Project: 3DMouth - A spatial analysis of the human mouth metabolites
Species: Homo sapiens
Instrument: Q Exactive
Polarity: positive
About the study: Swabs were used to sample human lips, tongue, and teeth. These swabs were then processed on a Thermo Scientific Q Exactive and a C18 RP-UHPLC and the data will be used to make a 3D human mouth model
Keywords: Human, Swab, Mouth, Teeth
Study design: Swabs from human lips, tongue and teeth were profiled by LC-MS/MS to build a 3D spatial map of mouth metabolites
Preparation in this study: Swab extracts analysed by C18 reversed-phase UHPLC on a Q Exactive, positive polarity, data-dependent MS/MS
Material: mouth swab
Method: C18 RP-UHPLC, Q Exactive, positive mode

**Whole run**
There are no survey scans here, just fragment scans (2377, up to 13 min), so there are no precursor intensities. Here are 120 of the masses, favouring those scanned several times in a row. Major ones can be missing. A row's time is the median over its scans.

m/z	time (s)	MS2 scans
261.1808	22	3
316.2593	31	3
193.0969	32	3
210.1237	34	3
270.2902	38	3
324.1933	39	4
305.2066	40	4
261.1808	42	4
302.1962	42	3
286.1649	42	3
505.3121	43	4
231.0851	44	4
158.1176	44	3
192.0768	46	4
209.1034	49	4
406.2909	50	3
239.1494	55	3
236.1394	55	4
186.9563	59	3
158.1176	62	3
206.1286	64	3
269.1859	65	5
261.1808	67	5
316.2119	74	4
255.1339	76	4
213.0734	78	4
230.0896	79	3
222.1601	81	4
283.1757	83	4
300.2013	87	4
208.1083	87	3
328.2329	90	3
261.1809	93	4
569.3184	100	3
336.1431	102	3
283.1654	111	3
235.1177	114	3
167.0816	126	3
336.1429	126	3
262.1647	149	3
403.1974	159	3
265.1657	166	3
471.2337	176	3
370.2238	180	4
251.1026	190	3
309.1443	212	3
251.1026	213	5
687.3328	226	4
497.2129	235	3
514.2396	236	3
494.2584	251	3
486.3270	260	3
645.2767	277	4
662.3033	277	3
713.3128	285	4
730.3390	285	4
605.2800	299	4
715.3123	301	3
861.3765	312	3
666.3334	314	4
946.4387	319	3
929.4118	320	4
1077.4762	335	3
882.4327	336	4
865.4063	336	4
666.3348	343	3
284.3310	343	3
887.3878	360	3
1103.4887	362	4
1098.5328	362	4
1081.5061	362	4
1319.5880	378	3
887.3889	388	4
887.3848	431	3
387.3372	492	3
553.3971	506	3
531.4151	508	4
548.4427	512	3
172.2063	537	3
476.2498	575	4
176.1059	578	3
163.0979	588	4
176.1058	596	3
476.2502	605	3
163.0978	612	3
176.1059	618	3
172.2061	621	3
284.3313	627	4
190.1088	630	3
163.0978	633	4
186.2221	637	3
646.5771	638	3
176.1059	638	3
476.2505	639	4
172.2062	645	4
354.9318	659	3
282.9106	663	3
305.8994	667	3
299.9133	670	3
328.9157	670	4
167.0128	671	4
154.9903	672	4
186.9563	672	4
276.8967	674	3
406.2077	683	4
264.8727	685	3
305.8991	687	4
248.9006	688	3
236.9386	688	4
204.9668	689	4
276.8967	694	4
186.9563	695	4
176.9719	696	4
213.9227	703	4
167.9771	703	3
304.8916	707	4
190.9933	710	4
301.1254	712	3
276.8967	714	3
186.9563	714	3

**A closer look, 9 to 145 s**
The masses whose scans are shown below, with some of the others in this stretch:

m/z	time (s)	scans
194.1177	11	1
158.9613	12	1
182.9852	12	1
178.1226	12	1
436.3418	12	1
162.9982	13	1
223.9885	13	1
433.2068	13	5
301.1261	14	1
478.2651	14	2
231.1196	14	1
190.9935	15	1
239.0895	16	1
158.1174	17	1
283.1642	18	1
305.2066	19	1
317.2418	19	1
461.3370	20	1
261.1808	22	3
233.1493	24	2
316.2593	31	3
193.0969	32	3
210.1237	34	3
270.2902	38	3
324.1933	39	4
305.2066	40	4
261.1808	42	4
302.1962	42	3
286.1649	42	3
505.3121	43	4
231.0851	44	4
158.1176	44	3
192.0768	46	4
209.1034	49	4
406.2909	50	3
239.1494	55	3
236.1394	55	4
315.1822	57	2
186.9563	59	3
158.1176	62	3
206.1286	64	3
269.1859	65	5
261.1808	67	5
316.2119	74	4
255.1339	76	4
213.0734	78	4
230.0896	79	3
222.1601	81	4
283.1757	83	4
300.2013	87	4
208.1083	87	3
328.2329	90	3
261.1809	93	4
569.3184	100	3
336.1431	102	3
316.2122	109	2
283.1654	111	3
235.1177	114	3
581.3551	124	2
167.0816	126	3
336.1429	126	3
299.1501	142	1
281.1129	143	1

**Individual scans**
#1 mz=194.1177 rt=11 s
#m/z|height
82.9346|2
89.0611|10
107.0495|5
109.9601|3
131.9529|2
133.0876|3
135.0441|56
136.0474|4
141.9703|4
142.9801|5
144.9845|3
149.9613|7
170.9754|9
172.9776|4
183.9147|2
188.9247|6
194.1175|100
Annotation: The ion is C11H16NO2+. A better scan would help confirm this. Confidence 0.96.
Peaks: m/z 194.1175 C11H16NO2+ precursor | m/z 135.0441 C8H7O2+ loss of C3H9N | m/z 107.0495 C7H7O+ loss of C4H9NO

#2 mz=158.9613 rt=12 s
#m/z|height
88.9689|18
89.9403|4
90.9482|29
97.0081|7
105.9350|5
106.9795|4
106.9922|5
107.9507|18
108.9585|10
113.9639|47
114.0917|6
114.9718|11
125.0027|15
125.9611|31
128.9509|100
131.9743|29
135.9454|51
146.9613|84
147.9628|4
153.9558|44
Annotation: Reads as salt cluster ion. Confidence 0.80.

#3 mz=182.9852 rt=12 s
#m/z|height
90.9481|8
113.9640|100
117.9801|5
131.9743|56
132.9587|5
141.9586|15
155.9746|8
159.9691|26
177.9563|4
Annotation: Reads as inorganic or metal-containing ion. Confidence 0.80.

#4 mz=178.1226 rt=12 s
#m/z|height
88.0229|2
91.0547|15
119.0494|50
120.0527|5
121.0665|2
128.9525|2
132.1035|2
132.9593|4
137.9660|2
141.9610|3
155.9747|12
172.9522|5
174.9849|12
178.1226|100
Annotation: Tentative composition C11H16NO+. Confidence 0.87.
Peaks: m/z 178.1226 C11H16NO+ precursor | m/z 119.0494 C8H7O+ loss of C3H9N | m/z 91.0547 C7H7+ loss of C4H9NO

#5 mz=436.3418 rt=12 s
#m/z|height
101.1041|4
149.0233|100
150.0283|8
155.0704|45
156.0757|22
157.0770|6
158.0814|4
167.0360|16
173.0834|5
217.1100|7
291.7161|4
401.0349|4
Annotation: C26H46NO4+; most likely C26H42O4 as [M+NH4]+. No structure assigned. A better scan would help confirm this. Confidence 0.78.
Peaks: m/z 149.0233 C8H5O3+
Candidates for C26H42O4 [M+NH4]+, with the chance of each: 0.07 Dinonyl phthalate, CCCCCCCCCOC(=O)c1ccccc1C(=O)OCCCCCCCCC | 0.03 dinonan-2-yl benzene-1,3-dicarboxylate, CCCCCCCC(C)OC(=O)c1cccc(C(=O)OC(C)CCCCCCC)c1 | 0.90 something else

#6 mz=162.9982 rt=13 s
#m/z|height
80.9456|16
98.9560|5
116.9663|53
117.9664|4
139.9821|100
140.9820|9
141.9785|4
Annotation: Reads as inorganic or metal-containing ion. Confidence 0.80.

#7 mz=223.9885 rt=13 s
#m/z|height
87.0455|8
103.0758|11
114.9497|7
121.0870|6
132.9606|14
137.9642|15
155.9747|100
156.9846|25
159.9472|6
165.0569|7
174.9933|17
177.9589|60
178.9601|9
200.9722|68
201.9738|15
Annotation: Reads as inorganic or metal-containing ion. Confidence 0.80.

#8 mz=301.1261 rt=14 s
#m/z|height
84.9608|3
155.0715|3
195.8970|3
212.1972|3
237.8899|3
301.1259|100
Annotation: Tentative composition C12H22NaO7+. A better scan would help confirm this.

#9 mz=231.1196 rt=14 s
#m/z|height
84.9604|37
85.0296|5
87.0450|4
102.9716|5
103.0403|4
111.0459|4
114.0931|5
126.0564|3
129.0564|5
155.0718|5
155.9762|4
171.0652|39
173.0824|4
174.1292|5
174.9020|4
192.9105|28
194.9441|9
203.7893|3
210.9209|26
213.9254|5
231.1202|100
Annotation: Tentative composition C9H20NaO5+. A better scan would help confirm this. Some main peaks are unassigned, so the spectrum may be mixed.

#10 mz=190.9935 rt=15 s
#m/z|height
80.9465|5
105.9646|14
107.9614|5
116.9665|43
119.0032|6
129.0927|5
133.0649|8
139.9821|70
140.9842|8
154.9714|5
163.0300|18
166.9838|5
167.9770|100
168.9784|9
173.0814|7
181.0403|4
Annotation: Reads as inorganic or metal-containing ion. Confidence 0.80.

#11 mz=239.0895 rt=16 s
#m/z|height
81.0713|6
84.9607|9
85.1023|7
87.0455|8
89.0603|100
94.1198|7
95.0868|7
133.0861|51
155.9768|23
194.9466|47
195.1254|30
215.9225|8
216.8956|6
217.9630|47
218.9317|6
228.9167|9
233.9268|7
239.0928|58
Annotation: Small ions: 95.0868 C7H11+, 89.0603 C4H9O2+, 87.0455 C4H7O2+, 85.1023 C6H13+, 81.0713 C6H9+. Formula: undetermined. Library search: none.

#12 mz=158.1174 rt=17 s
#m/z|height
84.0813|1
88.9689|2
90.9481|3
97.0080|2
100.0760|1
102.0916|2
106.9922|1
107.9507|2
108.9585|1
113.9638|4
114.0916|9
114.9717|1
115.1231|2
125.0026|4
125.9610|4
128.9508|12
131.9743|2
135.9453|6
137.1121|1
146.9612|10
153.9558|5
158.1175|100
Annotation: The ion is C8H16NO2+. A better scan would help confirm this.

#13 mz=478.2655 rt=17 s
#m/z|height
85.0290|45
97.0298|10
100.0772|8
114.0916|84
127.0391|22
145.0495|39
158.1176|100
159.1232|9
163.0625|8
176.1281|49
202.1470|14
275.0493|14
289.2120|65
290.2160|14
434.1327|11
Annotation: Small ions: 100.0772 C5H10NO+, 97.0298 C5H5O2+, 85.0290 C4H5O2+. Formula: undetermined. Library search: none.

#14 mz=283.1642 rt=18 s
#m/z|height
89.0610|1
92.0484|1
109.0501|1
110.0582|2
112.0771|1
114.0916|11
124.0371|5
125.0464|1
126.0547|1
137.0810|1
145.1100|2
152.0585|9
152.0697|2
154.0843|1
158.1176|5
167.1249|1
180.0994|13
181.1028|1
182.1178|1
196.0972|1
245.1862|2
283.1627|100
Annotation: Tentative composition C12H24N2NaO4+. Another ion of the same compound would help confirm this. Confidence 0.75.
Peaks: m/z 283.1627 C12H24N2NaO4+ precursor | m/z 196.0972 C10H14NO3+ | m/z 182.1178 C10H16NO2+ | m/z 180.0994 C8H15NNaO2+ loss of C4H9NO2 | m/z 158.1176 C8H16NO2+ loss of C4H8NNaO2 | m/z 154.0843 C6H13NNaO2+ loss of C6H11NO2 | m/z 152.0697 C6H11NNaO2+ loss of C6H13NO2 | m/z 137.0810 C5H13O4+ loss of C7H11N2Na | m/z 126.0547 C6H8NO2+ | m/z 124.0371 C4H7NNaO2+ loss of C8H17NO2 | m/z 114.0916 C6H12NO+ loss of C6H12NNaO3 | m/z 112.0771 C6H10NO+ loss of C6H14NNaO3 | m/z 110.0582 C4H9NNaO+ loss of C8H15NO3 | m/z 109.0501 C3H9O4+ loss of C9H15N2Na | m/z 92.0484 C4H7NNa+ loss of C8H17NO4 | m/z 89.0610 C4H9O2+ loss of C8H15N2NaO2

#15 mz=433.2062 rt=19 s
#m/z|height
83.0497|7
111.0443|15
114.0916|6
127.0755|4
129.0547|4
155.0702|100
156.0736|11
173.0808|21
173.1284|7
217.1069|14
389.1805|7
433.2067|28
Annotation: [M+H]+ of C20H32O10; best candidate, uncertain: 1,4,7,14,17,20-hexaoxacyclohexacosane-8,13,21,26-tetrone, O=C1CCCCC(=O)OCCOCCOC(=O)CCCCC(=O)OCCOCCO1. Confidence 0.67. Class: Carboxylic acids and derivatives.
Peaks: m/z 433.2067 C20H33O10+ precursor | m/z 389.1805 C18H29O9+ loss of C2H4O | m/z 217.1069 C10H17O5+ | m/z 129.0547 C6H9O3+ | m/z 127.0755 C7H11O2+ | m/z 111.0443 C6H7O2+ | m/z 83.0497 C5H7O+
Candidates for C20H32O10 [M+H]+, with the chance of each: 0.67 1,4,7,14,17,20-hexaoxacyclohexacosane-8,13,21,26-tetrone, O=C1CCCCC(=O)OCCOCCOC(=O)CCCCC(=O)OCCOCCO1 | 0.33 something else

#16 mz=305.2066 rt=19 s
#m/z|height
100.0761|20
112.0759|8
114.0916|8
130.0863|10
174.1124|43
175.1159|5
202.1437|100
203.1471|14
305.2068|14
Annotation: Tentative formulas, best first: C14H29N2O5+, score 0.61. If right, neutral C14H28N2O5, [M+H]+. If C14H29N2O5+: fragments: 202.1437 C10H20NO3+, 174.1124 C8H16NO3+, 130.0863 C6H12NO2+, 114.0916 C6H12NO+, 112.0759 C6H10NO+, 100.0761 C5H10NO+. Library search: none.

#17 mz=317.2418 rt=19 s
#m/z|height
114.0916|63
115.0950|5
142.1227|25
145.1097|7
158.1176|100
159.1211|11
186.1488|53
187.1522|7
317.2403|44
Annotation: Tentative formulas, best first: C16H33N2O4+, score 0.27. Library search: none.

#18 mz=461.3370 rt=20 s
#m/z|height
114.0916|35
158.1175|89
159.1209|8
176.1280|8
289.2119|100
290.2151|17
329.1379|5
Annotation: Tentative formulas, best first: C27H45N2O4+, score 0.62. If right, neutral C27H44N2O4, [M+H]+. If C27H45N2O4+: assigned ions: 289.2119 C14H29N2O4+, 176.1280 C8H18NO3+, 158.1175 C8H16NO2+, 114.0916 C6H12NO+. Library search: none.

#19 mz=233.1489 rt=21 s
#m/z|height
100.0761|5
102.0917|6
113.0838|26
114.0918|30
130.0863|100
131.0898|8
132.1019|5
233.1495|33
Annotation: C10H21N2O4+; most likely C10H20N2O4 as [M+H]+. No structure assigned. Confidence 0.88.
Peaks: m/z 233.1495 C10H21N2O4+ precursor | m/z 132.1019 C6H14NO2+ loss of C4H7NO2 | m/z 130.0863 C6H12NO2+ loss of C4H9NO2 | m/z 114.0918 C6H12NO+ loss of C4H9NO3 | m/z 102.0917 C5H12NO+ loss of C5H9NO3 | m/z 100.0761 C5H10NO+ loss of C5H11NO3
Candidates for C10H20N2O4 [M+H]+, with the chance of each: 0.12 [O-][N+]1(CC[N+]2([O-])CCOCC2)CCOCC1 (in silico) | 0.88 something else

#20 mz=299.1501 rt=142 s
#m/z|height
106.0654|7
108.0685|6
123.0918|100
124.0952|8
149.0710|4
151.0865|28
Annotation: Small ions: 123.0918 C7H11N2+, 106.0654 C7H8N+. Tentative formulas, best first: C16H19N4O2+, score 0.46. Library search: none.

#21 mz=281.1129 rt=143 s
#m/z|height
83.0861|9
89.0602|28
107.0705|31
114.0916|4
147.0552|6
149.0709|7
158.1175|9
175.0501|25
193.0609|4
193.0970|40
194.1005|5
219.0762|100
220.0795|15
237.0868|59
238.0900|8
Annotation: Tentative formulas, best first: C13H17N2O5+, score 0.54. If right, neutral C13H16N2O5, [M+H]+. If C13H17N2O5+: peaks explained: 237.0868 C11H13N2O4+, 219.0762 C11H11N2O3+, 193.0970 C10H13N2O2+, 193.0609 C9H9N2O3+, 175.0501 C9H7N2O2+, 149.0709 C8H9N2O+, 147.0552 C8H7N2O+, 114.0916 C6H12NO+, 107.0705 C4H11O3+, 89.0602 C4H9O2+, 83.0861 C6H11+. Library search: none.

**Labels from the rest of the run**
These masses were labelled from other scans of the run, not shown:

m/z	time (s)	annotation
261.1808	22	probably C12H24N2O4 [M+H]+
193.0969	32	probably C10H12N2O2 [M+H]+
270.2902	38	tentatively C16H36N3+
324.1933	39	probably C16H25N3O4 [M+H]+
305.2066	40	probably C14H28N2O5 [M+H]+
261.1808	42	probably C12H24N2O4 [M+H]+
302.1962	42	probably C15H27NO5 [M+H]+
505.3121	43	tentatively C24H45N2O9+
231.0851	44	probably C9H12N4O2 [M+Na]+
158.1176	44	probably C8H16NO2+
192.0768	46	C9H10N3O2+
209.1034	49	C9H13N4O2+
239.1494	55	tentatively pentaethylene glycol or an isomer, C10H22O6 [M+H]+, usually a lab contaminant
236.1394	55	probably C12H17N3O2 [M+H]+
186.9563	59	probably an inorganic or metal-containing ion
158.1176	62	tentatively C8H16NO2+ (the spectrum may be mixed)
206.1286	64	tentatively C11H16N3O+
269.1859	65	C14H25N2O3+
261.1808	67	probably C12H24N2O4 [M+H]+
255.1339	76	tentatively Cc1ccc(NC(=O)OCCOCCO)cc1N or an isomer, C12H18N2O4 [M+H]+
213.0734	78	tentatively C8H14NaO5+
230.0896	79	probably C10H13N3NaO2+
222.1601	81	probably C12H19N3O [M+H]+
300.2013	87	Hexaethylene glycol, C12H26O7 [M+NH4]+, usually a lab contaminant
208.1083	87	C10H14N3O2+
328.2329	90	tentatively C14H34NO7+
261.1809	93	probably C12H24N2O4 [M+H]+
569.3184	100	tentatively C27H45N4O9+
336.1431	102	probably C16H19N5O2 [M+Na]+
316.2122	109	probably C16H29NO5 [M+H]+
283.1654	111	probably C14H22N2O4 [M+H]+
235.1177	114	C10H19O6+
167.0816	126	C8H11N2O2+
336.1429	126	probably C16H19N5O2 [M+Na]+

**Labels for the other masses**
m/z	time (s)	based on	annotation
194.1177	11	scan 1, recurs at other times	probably C11H16NO2+ (perhaps background, or a peak's tail)
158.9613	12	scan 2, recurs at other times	probably a salt cluster ion (perhaps background, or a peak's tail)
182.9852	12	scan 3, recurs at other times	probably an inorganic or metal-containing ion (perhaps background, or a peak's tail)
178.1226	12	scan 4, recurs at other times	tentatively C11H16NO+ (perhaps background, or a peak's tail)
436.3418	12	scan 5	probably C26H42O4 [M+NH4]+
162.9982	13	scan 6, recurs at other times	probably an inorganic or metal-containing ion (perhaps background, or a peak's tail)
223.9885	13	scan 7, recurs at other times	probably an inorganic or metal-containing ion (perhaps background, or a peak's tail)
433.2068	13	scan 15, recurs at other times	tentatively 1,4,7,14,17,20-hexaoxacyclohexacosane-8,13,21,26-tetrone, C20H32O10 [M+H]+, usually a lab contaminant (perhaps background, or a peak's tail)
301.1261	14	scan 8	tentatively C12H22NaO7+
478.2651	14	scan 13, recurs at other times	unknown (perhaps background, or a peak's tail)
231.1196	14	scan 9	tentatively C9H20NaO5+ (the spectrum may be mixed)
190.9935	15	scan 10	probably an inorganic or metal-containing ion
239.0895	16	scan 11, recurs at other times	unknown (perhaps background, or a peak's tail)
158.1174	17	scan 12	probably C8H16NO2+
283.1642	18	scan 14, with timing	probably [M+Na]+ of the molecule that gives 261.1808 (C12H24N2O4)
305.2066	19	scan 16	unknown
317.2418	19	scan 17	unknown
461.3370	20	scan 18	unknown
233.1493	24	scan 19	probably C10H20N2O4 [M+H]+
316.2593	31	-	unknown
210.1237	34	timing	probably [M+NH4]+ of the molecule that gives 193.0969 (C10H12N2O2)
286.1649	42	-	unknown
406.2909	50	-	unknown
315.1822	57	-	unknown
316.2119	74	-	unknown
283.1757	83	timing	probably [M+H]+ of the molecule that gives 300.2013 (Hexaethylene glycol), usually a lab contaminant
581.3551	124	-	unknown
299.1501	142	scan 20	unknown
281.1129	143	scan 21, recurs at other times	unknown (perhaps background, or a peak's tail)

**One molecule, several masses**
- At 22 s, 2 masses probably come from one molecule, C12H24N2O4: 261.1808 [M+H]+ and 283.1642 [M+Na]+.
- At 32 s, 2 masses probably come from one molecule, C10H12N2O2: 193.0969 [M+H]+ and 210.1237 [M+NH4]+.
- At 87 s, 2 masses probably come from one molecule, Hexaethylene glycol (C12H26O7), usually a lab contaminant: 300.2013 [M+NH4]+ and 283.1757 [M+H]+.